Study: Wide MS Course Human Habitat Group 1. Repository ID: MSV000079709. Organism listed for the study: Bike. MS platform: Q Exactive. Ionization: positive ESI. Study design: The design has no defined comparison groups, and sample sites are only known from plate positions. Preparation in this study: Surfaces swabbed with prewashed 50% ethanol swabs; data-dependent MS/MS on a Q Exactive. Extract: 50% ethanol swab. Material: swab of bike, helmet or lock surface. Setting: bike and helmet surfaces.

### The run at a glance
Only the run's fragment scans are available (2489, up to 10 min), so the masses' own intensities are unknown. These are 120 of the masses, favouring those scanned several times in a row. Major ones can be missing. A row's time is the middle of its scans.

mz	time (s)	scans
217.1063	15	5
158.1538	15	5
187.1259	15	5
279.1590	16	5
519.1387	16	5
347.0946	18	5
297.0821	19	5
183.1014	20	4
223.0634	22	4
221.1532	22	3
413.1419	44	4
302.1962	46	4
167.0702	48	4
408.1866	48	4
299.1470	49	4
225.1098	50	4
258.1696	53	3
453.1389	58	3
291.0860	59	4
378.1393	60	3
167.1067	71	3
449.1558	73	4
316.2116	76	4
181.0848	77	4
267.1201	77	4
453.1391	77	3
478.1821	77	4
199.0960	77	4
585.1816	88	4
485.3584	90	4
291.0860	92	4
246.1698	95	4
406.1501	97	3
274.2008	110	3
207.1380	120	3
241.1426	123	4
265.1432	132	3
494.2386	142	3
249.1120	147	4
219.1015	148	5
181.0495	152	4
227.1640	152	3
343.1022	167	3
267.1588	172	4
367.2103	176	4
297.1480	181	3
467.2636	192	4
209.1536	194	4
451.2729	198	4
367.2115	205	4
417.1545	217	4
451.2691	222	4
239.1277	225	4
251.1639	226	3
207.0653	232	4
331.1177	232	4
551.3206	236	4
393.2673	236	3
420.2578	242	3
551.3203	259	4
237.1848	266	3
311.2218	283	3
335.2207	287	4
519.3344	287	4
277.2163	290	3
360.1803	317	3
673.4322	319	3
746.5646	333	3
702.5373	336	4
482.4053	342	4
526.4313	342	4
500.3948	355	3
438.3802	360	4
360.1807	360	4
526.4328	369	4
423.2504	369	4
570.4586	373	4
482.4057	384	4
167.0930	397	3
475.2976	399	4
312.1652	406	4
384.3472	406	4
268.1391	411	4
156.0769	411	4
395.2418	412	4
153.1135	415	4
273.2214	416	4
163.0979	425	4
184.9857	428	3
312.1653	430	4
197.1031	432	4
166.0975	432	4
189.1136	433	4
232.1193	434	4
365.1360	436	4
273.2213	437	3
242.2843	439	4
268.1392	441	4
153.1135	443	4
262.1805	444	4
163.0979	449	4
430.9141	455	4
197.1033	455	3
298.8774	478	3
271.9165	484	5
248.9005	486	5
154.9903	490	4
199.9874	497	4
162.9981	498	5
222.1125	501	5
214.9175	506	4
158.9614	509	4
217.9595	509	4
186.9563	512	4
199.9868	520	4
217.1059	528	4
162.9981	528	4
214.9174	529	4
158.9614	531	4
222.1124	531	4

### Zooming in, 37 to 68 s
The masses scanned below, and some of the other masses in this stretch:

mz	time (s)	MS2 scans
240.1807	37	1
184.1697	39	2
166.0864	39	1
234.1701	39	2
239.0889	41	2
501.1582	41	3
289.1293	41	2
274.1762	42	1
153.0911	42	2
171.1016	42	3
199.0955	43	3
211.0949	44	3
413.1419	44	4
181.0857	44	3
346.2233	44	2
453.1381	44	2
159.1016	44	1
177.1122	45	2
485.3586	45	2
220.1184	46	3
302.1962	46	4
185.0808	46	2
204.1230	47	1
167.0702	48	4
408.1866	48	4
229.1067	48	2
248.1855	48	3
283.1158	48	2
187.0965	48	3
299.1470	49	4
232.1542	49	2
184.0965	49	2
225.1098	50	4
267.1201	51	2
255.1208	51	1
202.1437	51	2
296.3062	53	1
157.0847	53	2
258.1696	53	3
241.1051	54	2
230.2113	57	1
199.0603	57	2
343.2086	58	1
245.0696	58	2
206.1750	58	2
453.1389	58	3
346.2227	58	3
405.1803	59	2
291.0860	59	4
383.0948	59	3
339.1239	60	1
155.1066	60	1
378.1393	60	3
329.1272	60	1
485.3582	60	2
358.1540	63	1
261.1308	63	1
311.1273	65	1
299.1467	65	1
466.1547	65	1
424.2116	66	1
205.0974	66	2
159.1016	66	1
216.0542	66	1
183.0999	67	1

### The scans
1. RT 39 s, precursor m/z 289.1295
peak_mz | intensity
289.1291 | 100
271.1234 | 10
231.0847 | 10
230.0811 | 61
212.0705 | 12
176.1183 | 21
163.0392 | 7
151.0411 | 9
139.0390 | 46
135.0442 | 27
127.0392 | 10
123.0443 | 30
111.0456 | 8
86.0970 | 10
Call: C14H17N4O3+; most likely C14H16N4O3 as [M+H]+. No structure assigned.
Peak formulas, by exact mass: 86.0970 = C5H12N+ | 123.0443 = C7H7O2+ | 127.0392 = C6H7O3+ | 135.0442 = C8H7O2+ | 139.0390 = C7H7O3+ | 163.0392 = C9H7O3+ | 176.1183 = C10H14N3+ | 212.0705 = C13H10NO2+ (loss of CH7N3O) | 230.0811 = C13H12NO3+ (loss of CH5N3) | 289.1291 = C14H17N4O3+ precursor

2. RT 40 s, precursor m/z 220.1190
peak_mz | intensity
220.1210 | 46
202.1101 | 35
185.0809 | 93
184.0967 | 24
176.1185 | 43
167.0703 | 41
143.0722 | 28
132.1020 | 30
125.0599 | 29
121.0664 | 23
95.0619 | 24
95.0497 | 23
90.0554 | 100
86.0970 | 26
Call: C9H18NO5+; most likely C9H17NO5 as [M+H]+. No structure assigned.
Peak formulas, by exact mass: 86.0970 = C5H12N+ | 90.0554 = C3H8NO2+ | 95.0497 = C6H7O+ | 125.0599 = C7H9O2+ | 132.1020 = C6H14NO2+ (loss of C3H4O3) | 167.0703 = C9H11O3+ (loss of 2 H2O + NH3) | 184.0967 = C9H14NO3+ (loss of 2 H2O) | 185.0809 = C9H13O4+ (loss of H2O + NH3)

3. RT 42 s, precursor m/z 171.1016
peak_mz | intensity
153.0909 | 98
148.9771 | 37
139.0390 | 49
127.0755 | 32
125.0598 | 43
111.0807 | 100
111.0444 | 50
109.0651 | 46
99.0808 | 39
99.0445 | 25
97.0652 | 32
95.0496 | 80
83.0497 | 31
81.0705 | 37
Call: Composition C9H15O3+; not identified further.
Peak formulas, by exact mass: 81.0705 = C6H9+ (loss of C3H6O3) | 83.0497 = C5H7O+ (loss of C4H8O2) | 95.0496 = C6H7O+ (loss of C3H8O2) | 97.0652 = C6H9O+ (loss of C3H6O2) | 99.0445 = C5H7O2+ (loss of C4H8O) | 99.0808 = C6H11O+ (loss of C3H4O2) | 109.0651 = C7H9O+ (loss of C2H6O2) | 111.0444 = C6H7O2+ (loss of C3H8O) | 111.0807 = C7H11O+ (loss of C2H4O2) | 125.0598 = C7H9O2+ (loss of C2H6O) | 127.0755 = C7H11O2+ (loss of C2H4O)

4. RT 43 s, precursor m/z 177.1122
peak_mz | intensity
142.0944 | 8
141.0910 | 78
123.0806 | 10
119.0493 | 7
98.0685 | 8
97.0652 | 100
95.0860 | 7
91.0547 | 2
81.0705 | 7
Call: C8H17O4+; most likely C8H16O4 as [M+H]+. No structure assigned.
Peak formulas, by exact mass: 81.0705 = C6H9+ | 95.0860 = C7H11+ | 97.0652 = C6H9O+ | 141.0910 = C8H13O2+ (loss of 2 H2O)
Chance of each structure for C8H16O4 [M+H]+: CC(O)C1(O)CCC(O)OC1C (in silico) (18%) | 2,3-Dihydropyrenophorolic acid, CC(O)CCC(O)CCC(=O)O (4%) | none of these (78%)

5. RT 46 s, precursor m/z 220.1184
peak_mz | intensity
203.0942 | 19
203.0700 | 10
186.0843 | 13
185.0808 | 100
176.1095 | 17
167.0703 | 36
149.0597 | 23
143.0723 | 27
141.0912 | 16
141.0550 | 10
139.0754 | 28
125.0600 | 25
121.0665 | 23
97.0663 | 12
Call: C9H18NO5+; most likely C9H14O5 as [M+NH4]+. No structure assigned.
Peak formulas, by exact mass: 125.0600 = C7H9O2+ | 139.0754 = C8H11O2+ | 141.0550 = C7H9O3+ | 141.0912 = C8H13O2+ (loss of CH5NO3) | 149.0597 = C9H9O2+ | 167.0703 = C9H11O3+ (loss of 2 H2O + NH3) | 185.0808 = C9H13O4+ (loss of H2O + NH3)
Chance of each structure for C9H14O5 [M+NH4]+: 3-hydroxy-4-(6-oxooxan-2-yl)butanoic acid, O=C(O)CC(O)CC1CCCC(=O)O1 (4%) | 4-oxononanedioic acid, O=C(O)CCCCC(=O)CCC(=O)O (4%) | O=C(O)CCC1CCC(CC(=O)O)O1 (in silico) (3%) | none of these (89%)

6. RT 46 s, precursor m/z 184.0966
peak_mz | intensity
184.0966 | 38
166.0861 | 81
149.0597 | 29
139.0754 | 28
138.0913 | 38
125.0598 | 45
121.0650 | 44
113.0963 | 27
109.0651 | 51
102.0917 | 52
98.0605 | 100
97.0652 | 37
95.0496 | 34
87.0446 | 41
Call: Composition C9H14NO3+; not identified further.
Peak formulas, by exact mass: 87.0446 = C4H7O2+ (loss of C5H7NO) | 95.0496 = C6H7O+ (loss of C3H7NO2) | 97.0652 = C6H9O+ (loss of C3H5NO2) | 98.0605 = C5H8NO+ (loss of C4H6O2) | 102.0917 = C5H12NO+ (loss of C4H2O2) | 109.0651 = C7H9O+ (loss of C2H5NO2) | 113.0963 = C7H13O+ (loss of C2HNO2) | 121.0650 = C8H9O+ (loss of CH5NO2) | 125.0598 = C7H9O2+ (loss of C2H5NO) | 138.0913 = C8H12NO+ (loss of CH2O2) | 139.0754 = C8H11O2+ (loss of CH3NO) | 149.0597 = C9H9O2+ (loss of H2O + NH3) | 166.0861 = C9H12NO2+ (loss of H2O) | 184.0966 = C9H14NO3+ precursor

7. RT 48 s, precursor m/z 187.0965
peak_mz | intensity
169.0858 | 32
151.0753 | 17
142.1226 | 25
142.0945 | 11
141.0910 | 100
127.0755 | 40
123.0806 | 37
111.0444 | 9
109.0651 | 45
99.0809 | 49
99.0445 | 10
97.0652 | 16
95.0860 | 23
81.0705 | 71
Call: C9H15O4+; most likely C9H14O4 as [M+H]+. No structure assigned.
Peak formulas, by exact mass: 81.0705 = C6H9+ | 95.0860 = C7H11+ (loss of C2H4O4) | 97.0652 = C6H9O+ (loss of C3H6O3) | 99.0445 = C5H7O2+ (loss of C4H8O2) | 99.0809 = C6H11O+ (loss of C3H4O3) | 109.0651 = C7H9O+ (loss of C2H6O3) | 111.0444 = C6H7O2+ (loss of C3H8O2) | 127.0755 = C7H11O2+ (loss of C2H4O2) | 141.0910 = C8H13O2+ (loss of CH2O2) | 151.0753 = C9H11O2+ (loss of 2 H2O) | 169.0858 = C9H13O3+ (loss of H2O)

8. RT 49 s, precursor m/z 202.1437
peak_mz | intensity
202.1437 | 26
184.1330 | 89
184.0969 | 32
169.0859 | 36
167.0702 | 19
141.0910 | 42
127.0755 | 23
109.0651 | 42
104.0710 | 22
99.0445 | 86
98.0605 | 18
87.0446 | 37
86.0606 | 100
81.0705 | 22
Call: C10H20NO3+; most likely C10H19NO3 as [M+H]+. No structure assigned.
Peak formulas, by exact mass: 81.0705 = C6H9+ | 86.0606 = C4H8NO+ | 87.0446 = C4H7O2+ | 98.0605 = C5H8NO+ | 99.0445 = C5H7O2+ | 104.0710 = C4H10NO2+ (loss of C6H10O) | 109.0651 = C7H9O+ | 127.0755 = C7H11O2+ (loss of C3H9NO) | 141.0910 = C8H13O2+ (loss of C2H7NO) | 184.1330 = C10H18NO2+ (loss of H2O) | 202.1437 = C10H20NO3+ precursor

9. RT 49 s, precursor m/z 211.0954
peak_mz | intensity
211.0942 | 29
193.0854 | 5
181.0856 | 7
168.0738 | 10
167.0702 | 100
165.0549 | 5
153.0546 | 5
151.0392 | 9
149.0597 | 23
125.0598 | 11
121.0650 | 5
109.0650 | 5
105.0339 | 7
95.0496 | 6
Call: Formula only (level 4): ion C11H15O4+; adduct uncertain.
Peak formulas, by exact mass: 95.0496 = C6H7O+ | 105.0339 = C7H5O+ | 109.0650 = C7H9O+ | 121.0650 = C8H9O+ (loss of C3H6O3) | 125.0598 = C7H9O2+ (loss of C4H6O2) | 149.0597 = C9H9O2+ (loss of C2H6O2) | 151.0392 = C8H7O3+ (loss of C3H8O) | 153.0546 = C8H9O3+ (loss of C3H6O) | 165.0549 = C9H9O3+ (loss of C2H6O) | 167.0702 = C9H11O3+ (loss of C2H4O) | 181.0856 = C10H13O3+ (loss of CH2O) | 193.0854 = C11H13O3+ (loss of H2O) | 211.0942 = C11H15O4+ precursor

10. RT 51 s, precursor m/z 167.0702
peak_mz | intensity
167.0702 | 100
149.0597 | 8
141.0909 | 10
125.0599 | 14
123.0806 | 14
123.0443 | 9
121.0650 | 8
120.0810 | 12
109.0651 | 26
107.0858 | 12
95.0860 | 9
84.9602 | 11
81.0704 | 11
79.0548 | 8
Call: Comes out with scan 5, and together they fit one molecule, C9H14O5, as [M+NH4]+ there and [M+H-2H2O]+ here. So this ion is probably C9H11O3+.
Peak formulas, by exact mass: 79.0548 = C6H7+ (loss of C3H4O3) | 81.0704 = C6H9+ (loss of C3H2O3) | 95.0860 = C7H11+ (loss of C2O3) | 109.0651 = C7H9O+ (loss of C2H2O2) | 121.0650 = C8H9O+ (loss of CH2O2) | 123.0443 = C7H7O2+ (loss of C2H4O) | 125.0599 = C7H9O2+ (loss of C2H2O) | 149.0597 = C9H9O2+ (loss of H2O) | 167.0702 = C9H11O3+ precursor

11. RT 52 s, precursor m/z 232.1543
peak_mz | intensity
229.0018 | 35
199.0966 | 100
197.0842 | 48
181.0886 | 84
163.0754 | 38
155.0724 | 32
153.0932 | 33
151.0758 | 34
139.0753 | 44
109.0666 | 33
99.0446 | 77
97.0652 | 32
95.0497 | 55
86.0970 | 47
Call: Best ion formula, uncertain: C11H22NO4+. Much of the strong signal is not assigned to this ion.

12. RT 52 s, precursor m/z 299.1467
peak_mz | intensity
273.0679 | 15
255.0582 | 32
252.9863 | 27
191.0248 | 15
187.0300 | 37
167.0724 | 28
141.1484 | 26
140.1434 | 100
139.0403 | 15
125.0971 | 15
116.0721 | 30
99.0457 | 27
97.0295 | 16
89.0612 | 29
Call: Fragments with one fitting formula: 140.1434 C9H18N+. Formula: undetermined. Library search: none.

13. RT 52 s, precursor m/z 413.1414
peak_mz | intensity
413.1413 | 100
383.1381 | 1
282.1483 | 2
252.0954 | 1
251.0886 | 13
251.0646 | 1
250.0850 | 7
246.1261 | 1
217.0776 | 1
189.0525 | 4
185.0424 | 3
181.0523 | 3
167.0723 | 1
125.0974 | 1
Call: C17H26NaO10+; most likely C17H26O10 as [M+Na]+. No structure assigned.
Peak formulas, by exact mass: 185.0424 = C6H10NaO5+ | 189.0525 = C9H10NaO3+ | 251.0886 = C11H16NaO5+ | 413.1413 = C17H26NaO10+ precursor
Chance of each structure for C17H26O10 [M+Na]+: COc1cc(CC(O)CO)cc(OC)c1OC1OC(CO)C(O)C(O)C1O (48%) | none of these (52%)

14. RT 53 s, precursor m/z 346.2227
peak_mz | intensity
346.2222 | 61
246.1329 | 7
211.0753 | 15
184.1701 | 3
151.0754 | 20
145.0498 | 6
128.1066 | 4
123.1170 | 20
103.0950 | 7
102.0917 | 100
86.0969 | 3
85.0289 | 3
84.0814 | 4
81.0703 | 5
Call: Best ion formula, uncertain: C17H32NO6+. This spectrum alone may not be enough to confirm it.
Peak formulas, by exact mass: 81.0703 = C6H9+ | 102.0917 = C5H12NO+ | 123.1170 = C9H15+ | 128.1066 = C7H14NO+ | 145.0498 = C6H9O4+ | 151.0754 = C9H11O2+ | 246.1329 = C11H20NO5+ | 346.2222 = C17H32NO6+ precursor
Chance of each structure for C17H31NO6 [M+H]+: CC1(C)CC(O)CC(C)(C)N1CCOC(=O)CCC(=O)OCCO (in silico) (10%) | COC(=O)CC(OCCN1C(C)(C)CC(O)CC1(C)C)C(=O)OC (3%) | none of these (87%)

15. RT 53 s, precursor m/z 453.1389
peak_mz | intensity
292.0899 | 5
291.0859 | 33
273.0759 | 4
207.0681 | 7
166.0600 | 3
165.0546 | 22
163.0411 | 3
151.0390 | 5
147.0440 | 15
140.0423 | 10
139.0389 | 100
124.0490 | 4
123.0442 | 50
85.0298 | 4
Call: Tentatively Catechin 7-O-glucopyranoside, OCC1OC(Oc2cc(O)c3c(c2)OC(c2ccc(O)c(O)c2)C(O)C3)C(O)C(O)C1O or a related isomer (C21H24O11, [M+H]+). Likely class: Flavonoids.
Peak formulas, by exact mass: 123.0442 = C7H7O2+ | 139.0389 = C7H7O3+ | 147.0440 = C9H7O2+ | 151.0390 = C8H7O3+ | 165.0546 = C9H9O3+ | 273.0759 = C15H13O5+ | 291.0859 = C15H15O6+

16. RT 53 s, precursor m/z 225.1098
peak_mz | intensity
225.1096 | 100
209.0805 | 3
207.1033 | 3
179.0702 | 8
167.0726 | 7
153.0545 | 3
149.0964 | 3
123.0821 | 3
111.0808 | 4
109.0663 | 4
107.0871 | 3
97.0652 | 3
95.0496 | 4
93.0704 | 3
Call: C10H18NaO4+; most likely C10H18O4 as [M+Na]+. No structure assigned.

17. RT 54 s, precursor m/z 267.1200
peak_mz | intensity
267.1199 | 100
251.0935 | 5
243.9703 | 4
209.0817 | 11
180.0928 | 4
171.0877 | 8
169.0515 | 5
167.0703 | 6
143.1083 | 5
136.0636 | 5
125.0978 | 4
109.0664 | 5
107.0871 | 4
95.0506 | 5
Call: Best ion formula, uncertain: C12H20NaO5+.

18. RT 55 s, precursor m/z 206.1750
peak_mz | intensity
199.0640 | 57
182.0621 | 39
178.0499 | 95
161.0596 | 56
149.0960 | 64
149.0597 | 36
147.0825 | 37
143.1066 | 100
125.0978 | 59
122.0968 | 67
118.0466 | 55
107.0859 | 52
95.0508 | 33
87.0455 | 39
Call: Best ion formula, uncertain: C10H24NO3+. Much of the strong signal is not assigned to this ion.

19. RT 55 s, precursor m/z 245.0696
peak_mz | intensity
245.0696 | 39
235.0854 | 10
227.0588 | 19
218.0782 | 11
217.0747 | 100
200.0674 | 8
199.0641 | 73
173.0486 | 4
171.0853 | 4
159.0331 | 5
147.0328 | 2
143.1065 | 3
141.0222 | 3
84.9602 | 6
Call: Likely metal adduct ion.

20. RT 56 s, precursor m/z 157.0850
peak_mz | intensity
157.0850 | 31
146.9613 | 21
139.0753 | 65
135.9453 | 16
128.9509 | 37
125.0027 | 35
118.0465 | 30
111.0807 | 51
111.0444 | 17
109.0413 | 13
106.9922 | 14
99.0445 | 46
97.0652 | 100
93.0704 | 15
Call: Precursor loses H2O to 139.0753, CH2O2 to 111.0807, C2H6O to 111.0444. Fragments with one fitting formula: 111.0807 C7H11O+, 111.0444 C6H7O2+, 99.0445 C5H7O2+, 97.0652 C6H9O+, 93.0704 C7H9+. Formula: undetermined. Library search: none.

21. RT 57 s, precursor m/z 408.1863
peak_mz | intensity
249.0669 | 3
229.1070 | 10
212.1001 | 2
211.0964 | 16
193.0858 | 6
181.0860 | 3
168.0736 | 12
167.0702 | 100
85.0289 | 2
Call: Comes out with scan 13, and the two masses fit one molecule, C17H26O10, as [M+Na]+ there and [M+NH4]+ here. Tentatively COc1cc(CC(O)CO)cc(OC)c1OC1OC(CO)C(O)C(O)C1O or a related isomer (C17H26O10, [M+NH4]+).
Peak formulas, by exact mass: 167.0702 = C9H11O3+ | 193.0858 = C11H13O3+ | 211.0964 = C11H15O4+ | 229.1070 = C11H17O5+

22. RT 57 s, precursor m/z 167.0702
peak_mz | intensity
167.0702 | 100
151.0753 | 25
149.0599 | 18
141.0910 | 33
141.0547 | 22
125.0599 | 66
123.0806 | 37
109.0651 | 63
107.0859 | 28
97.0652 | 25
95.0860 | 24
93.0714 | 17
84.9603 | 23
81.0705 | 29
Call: Comes out with scan 5, and together they fit one molecule, C9H14O5, as [M+NH4]+ there and [M+H-2H2O]+ here. The ion is then C9H11O3+.
Peak formulas, by exact mass: 81.0705 = C6H9+ (loss of C3H2O3) | 95.0860 = C7H11+ (loss of C2O3) | 97.0652 = C6H9O+ (loss of C3H2O2) | 109.0651 = C7H9O+ (loss of C2H2O2) | 125.0599 = C7H9O2+ (loss of C2H2O) | 141.0547 = C7H9O3+ (loss of C2H2) | 149.0599 = C9H9O2+ (loss of H2O) | 167.0702 = C9H11O3+ precursor

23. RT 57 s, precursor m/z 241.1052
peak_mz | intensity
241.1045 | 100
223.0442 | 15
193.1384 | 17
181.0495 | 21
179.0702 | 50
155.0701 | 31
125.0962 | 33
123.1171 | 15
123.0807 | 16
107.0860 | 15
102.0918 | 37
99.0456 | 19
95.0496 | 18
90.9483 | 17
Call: Best ion formula, uncertain: C10H18NaO5+. A better scan would help confirm this.

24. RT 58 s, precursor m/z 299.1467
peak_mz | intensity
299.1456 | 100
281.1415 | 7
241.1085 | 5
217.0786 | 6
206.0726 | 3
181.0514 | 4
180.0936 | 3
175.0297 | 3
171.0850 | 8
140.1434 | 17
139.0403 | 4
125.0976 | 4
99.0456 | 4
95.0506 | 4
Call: Fragments with one fitting formula: 140.1434 C9H18N+. Formula: undetermined. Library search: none.

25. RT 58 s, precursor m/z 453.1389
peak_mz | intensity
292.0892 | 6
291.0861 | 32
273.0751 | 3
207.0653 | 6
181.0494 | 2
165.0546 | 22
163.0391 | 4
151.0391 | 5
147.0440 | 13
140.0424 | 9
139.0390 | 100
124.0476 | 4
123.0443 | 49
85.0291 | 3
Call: Tentatively Catechin 7-O-glucopyranoside, OCC1OC(Oc2cc(O)c3c(c2)OC(c2ccc(O)c(O)c2)C(O)C3)C(O)C(O)C1O or a related isomer (C21H24O11, [M+H]+). Likely class: Flavonoids.
Peak formulas, by exact mass: 123.0443 = C7H7O2+ | 139.0390 = C7H7O3+ | 147.0440 = C9H7O2+ | 151.0391 = C8H7O3+ | 165.0546 = C9H9O3+ | 207.0653 = C11H11O4+ | 291.0861 = C15H15O6+

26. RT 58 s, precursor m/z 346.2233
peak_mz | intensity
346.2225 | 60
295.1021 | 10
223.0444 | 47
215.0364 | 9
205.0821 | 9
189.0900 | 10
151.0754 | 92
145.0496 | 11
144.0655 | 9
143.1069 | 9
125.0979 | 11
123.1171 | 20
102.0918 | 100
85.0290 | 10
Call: Best ion formula, uncertain: C17H32NO6+. A better scan would help confirm this.
Peak formulas, by exact mass: 85.0290 = C4H5O2+ | 102.0918 = C5H12NO+ | 123.1171 = C9H15+ | 143.1069 = C8H15O2+ | 144.0655 = C6H10NO3+ | 145.0496 = C6H9O4+ | 151.0754 = C9H11O2+ | 346.2225 = C17H32NO6+ precursor
Chance of each structure for C17H31NO6 [M+H]+: CC1(C)CC(OC(=O)CCC(=O)OCCO)CC(C)(C)N1CCO (in silico) (10%) | CC1(C)CC(OCCOC(=O)CCC(=O)O)CC(C)(C)N1CCO (in silico) (3%) | none of these (87%)

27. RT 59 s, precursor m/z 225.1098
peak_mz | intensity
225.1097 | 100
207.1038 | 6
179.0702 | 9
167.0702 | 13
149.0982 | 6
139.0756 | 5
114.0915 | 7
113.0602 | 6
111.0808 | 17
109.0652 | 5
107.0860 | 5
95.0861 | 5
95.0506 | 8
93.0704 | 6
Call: Best ion formula, uncertain: C10H18NaO4+. A better scan would help confirm this.

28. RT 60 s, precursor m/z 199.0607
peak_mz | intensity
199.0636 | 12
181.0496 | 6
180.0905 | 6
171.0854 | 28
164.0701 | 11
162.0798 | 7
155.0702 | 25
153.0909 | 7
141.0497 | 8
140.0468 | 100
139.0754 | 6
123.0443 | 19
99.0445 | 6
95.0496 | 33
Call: Tentative: Syringic acid (C9H10O5, [M+H]+), COc1cc(C(=O)O)cc(OC)c1O, or a close isomer.
Peak formulas, by exact mass: 95.0496 = C6H7O+ | 123.0443 = C7H7O2+ (loss of C2H4O3) | 140.0468 = C7H8O3+• | 155.0702 = C8H11O3+ (loss of CO2) | 181.0496 = C9H9O4+ (loss of H2O)

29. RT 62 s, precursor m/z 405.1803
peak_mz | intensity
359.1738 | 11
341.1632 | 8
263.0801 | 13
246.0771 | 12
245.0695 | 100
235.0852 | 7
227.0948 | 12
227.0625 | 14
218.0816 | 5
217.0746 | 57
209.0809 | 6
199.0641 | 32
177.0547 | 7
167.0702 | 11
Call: Formula candidates: C16H29N4O6S+, score 0.17. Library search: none.

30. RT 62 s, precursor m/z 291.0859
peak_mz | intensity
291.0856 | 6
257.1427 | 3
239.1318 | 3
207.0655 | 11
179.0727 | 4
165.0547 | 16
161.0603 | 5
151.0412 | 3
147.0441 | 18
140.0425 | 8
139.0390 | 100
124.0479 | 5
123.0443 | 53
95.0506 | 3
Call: epicatechin, C15H14O6, [M+H]+, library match (level 2). SMILES Oc1cc(O)c2c(c1)OC(c1ccc(O)c(O)c1)C(O)C2 The isomer 3`,4,4`,5,7-Pentahydroxyflavan (Oc1cc(O)c2c(c1)OC(c1ccc(O)c(O)c1)CC2O) fits about as well.
Peak formulas, by exact mass: 123.0443 = C7H7O2+ | 139.0390 = C7H7O3+ | 147.0441 = C9H7O2+ | 161.0603 = C10H9O2+ | 165.0547 = C9H9O3+ | 207.0655 = C11H11O4+ (loss of C4H4O2) | 291.0856 = C15H15O6+ precursor

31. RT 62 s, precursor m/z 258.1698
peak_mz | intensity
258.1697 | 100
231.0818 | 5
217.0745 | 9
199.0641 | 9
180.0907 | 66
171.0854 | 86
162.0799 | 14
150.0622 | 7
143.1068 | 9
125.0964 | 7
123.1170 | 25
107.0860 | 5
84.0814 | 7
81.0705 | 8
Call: Composition C13H24NO4+; not identified further. A better scan would help confirm this. Much of the strong signal is not assigned to this ion.

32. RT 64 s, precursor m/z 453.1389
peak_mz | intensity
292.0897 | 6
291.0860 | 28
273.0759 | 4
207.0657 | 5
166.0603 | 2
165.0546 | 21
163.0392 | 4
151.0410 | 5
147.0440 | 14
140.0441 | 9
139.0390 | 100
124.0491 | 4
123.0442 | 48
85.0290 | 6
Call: Tentatively Catechin 7-O-glucopyranoside, OCC1OC(Oc2cc(O)c3c(c2)OC(c2ccc(O)c(O)c2)C(O)C3)C(O)C(O)C1O or a related isomer (C21H24O11, [M+H]+). Likely class: Flavonoids.
Peak formulas, by exact mass: 85.0290 = C4H5O2+ | 123.0442 = C7H7O2+ | 139.0390 = C7H7O3+ | 147.0440 = C9H7O2+ | 165.0546 = C9H9O3+ | 207.0657 = C11H11O4+ | 291.0860 = C15H15O6+

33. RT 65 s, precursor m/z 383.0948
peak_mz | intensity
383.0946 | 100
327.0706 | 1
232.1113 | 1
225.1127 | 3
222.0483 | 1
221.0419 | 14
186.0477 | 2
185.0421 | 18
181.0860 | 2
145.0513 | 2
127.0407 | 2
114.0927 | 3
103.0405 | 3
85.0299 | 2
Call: Likely Benzoic acid + 1O, 2MeO, O-Hex, COc1cc(C(=O)OC2OC(CO)C(O)C(O)C2O)cc(OC)c1O or a close isomer (C15H20O10, [M+Na]+). Likely class: Tannins.
Peak formulas, by exact mass: 181.0860 = C10H13O3+ | 185.0421 = C6H10NaO5+ | 221.0419 = C9H10NaO5+ | 225.1127 = C12H17O4+ | 383.0946 = C15H20NaO10+ precursor
Chance of each structure for C15H20O10 [M+Na]+: Benzoic acid + 1O, 2MeO, O-Hex, COc1cc(C(=O)OC2OC(CO)C(O)C(O)C2O)cc(OC)c1O (13%) | Glucosyringic acid, COc1cc(C(=O)O)cc(OC)c1OC1OC(CO)C(O)C(O)C1O (4%) | none of these (83%)

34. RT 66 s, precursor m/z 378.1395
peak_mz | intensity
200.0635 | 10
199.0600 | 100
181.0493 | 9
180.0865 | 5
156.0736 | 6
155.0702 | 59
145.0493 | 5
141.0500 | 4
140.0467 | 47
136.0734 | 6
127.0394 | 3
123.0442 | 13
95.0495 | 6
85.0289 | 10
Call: Appears at about the same time as scan 33, and the two masses fit one molecule, C15H20O10, as [M+Na]+ there and [M+NH4]+ here. Going by this scan only: Glucosyringic acid, COc1cc(C(=O)O)cc(OC)c1OC1OC(CO)C(O)C(O)C1O or a close isomer (C15H20O10, [M+NH4]+). Likely class: Tannins.
Peak formulas, by exact mass: 85.0289 = C4H5O2+ | 95.0495 = C6H7O+ | 123.0442 = C7H7O2+ | 140.0467 = C7H8O3+• | 145.0493 = C6H9O4+ | 155.0702 = C8H11O3+ | 180.0865 = C6H14NO5+ | 181.0493 = C9H9O4+ | 199.0600 = C9H11O5+
Chance of each structure for C15H20O10 [M+NH4]+: Glucosyringic acid, COc1cc(C(=O)O)cc(OC)c1OC1OC(CO)C(O)C(O)C1O (40%) | Benzoic acid + 1O, 2MeO, O-Hex, COc1cc(C(=O)OC2OC(CO)C(O)C(O)C2O)cc(OC)c1O (12%) | none of these (48%)

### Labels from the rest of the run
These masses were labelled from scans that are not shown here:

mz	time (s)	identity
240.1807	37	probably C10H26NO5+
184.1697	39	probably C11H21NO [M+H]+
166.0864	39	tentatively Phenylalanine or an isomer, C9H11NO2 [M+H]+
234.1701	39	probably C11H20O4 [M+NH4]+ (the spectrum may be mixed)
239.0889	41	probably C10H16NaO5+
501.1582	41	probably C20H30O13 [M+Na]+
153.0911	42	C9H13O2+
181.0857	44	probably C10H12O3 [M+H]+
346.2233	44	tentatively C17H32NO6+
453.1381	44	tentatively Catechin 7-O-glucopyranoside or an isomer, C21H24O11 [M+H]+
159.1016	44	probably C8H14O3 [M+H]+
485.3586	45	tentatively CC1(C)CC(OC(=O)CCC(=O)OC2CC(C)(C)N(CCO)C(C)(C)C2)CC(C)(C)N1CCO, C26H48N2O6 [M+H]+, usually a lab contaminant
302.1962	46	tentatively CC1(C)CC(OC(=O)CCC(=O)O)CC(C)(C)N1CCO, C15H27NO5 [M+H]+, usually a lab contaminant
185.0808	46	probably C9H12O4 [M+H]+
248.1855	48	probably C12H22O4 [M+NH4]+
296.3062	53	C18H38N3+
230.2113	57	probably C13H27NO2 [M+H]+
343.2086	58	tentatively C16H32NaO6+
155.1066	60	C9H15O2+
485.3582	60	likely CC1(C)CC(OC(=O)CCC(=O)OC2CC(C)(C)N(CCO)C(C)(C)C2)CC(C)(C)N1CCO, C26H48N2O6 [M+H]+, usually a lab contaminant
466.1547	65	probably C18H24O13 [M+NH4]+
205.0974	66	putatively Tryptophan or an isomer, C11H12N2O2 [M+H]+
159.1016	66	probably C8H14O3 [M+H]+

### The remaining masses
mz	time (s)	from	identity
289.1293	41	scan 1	probably C14H16N4O3 [M+H]+
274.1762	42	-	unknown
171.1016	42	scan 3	C9H15O3+
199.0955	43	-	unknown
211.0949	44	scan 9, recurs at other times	C11H15O4+ (perhaps background, or a peak's tail)
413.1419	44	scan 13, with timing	probably [M+Na]+ of the molecule that gives 408.1866 (tentatively COc1cc(CC(O)CO)cc(OC)c1OC1OC(CO)C(O)C(O)C1O or an isomer)
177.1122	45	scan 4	probably C8H16O4 [M+H]+
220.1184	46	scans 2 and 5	probably C9H17NO5 [M+H]+
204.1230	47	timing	probably [M+NH4]+ of the molecule that gives 187.0965 (C9H14O4)
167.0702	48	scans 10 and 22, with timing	probably [M+H-H2O]+ of the molecule that gives 185.0808 (C9H12O4)
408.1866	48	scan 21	tentatively COc1cc(CC(O)CO)cc(OC)c1OC1OC(CO)C(O)C(O)C1O or an isomer, C17H26O10 [M+NH4]+
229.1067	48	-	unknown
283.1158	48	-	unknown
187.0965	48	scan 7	probably C9H14O4 [M+H]+
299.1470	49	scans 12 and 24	unknown
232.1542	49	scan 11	tentatively C11H22NO4+ (the spectrum may be mixed)
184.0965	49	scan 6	C9H14NO3+
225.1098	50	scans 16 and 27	probably C10H18O4 [M+Na]+
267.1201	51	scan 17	tentatively C12H20NaO5+
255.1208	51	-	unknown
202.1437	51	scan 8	probably C10H19NO3 [M+H]+
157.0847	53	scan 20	unknown
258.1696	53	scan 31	probably C13H24NO4+ (the spectrum may be mixed)
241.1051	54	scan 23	tentatively C10H18NaO5+
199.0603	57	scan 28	tentatively Syringic acid or an isomer, C9H10O5 [M+H]+
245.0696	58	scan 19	probably a metal adduct ion
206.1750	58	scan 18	tentatively C10H24NO3+ (the spectrum may be mixed)
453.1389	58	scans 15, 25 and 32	tentatively Catechin 7-O-glucopyranoside or an isomer, C21H24O11 [M+H]+
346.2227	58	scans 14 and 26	tentatively C17H32NO6+
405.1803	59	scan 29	unknown
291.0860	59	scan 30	putatively epicatechin or an isomer, C15H14O6 [M+H]+
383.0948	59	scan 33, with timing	likely Benzoic acid + 1O, 2MeO, O-Hex or an isomer, C15H20O10 [M+Na]+, though it may just be [M+Na]+ of the molecule that gives 378.1393 (Glucosyringic acid or an isomer)
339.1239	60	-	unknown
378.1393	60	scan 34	Glucosyringic acid or an isomer, C15H20O10 [M+NH4]+
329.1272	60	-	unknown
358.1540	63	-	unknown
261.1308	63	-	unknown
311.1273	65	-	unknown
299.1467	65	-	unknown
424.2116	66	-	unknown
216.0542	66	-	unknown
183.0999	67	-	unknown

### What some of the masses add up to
- At 46 s, 2 masses probably come from one molecule, C9H12O4: 185.0808 [M+H]+ and 167.0702 [M+H-H2O]+.
- At 48 s, 2 masses probably come from one molecule, tentatively COc1cc(CC(O)CO)cc(OC)c1OC1OC(CO)C(O)C(O)C1O or an isomer (C17H26O10): 408.1866 [M+NH4]+ and 413.1419 [M+Na]+.
- At 48 s, 2 masses probably come from one molecule, C9H14O4: 187.0965 [M+H]+ and 204.1230 [M+NH4]+.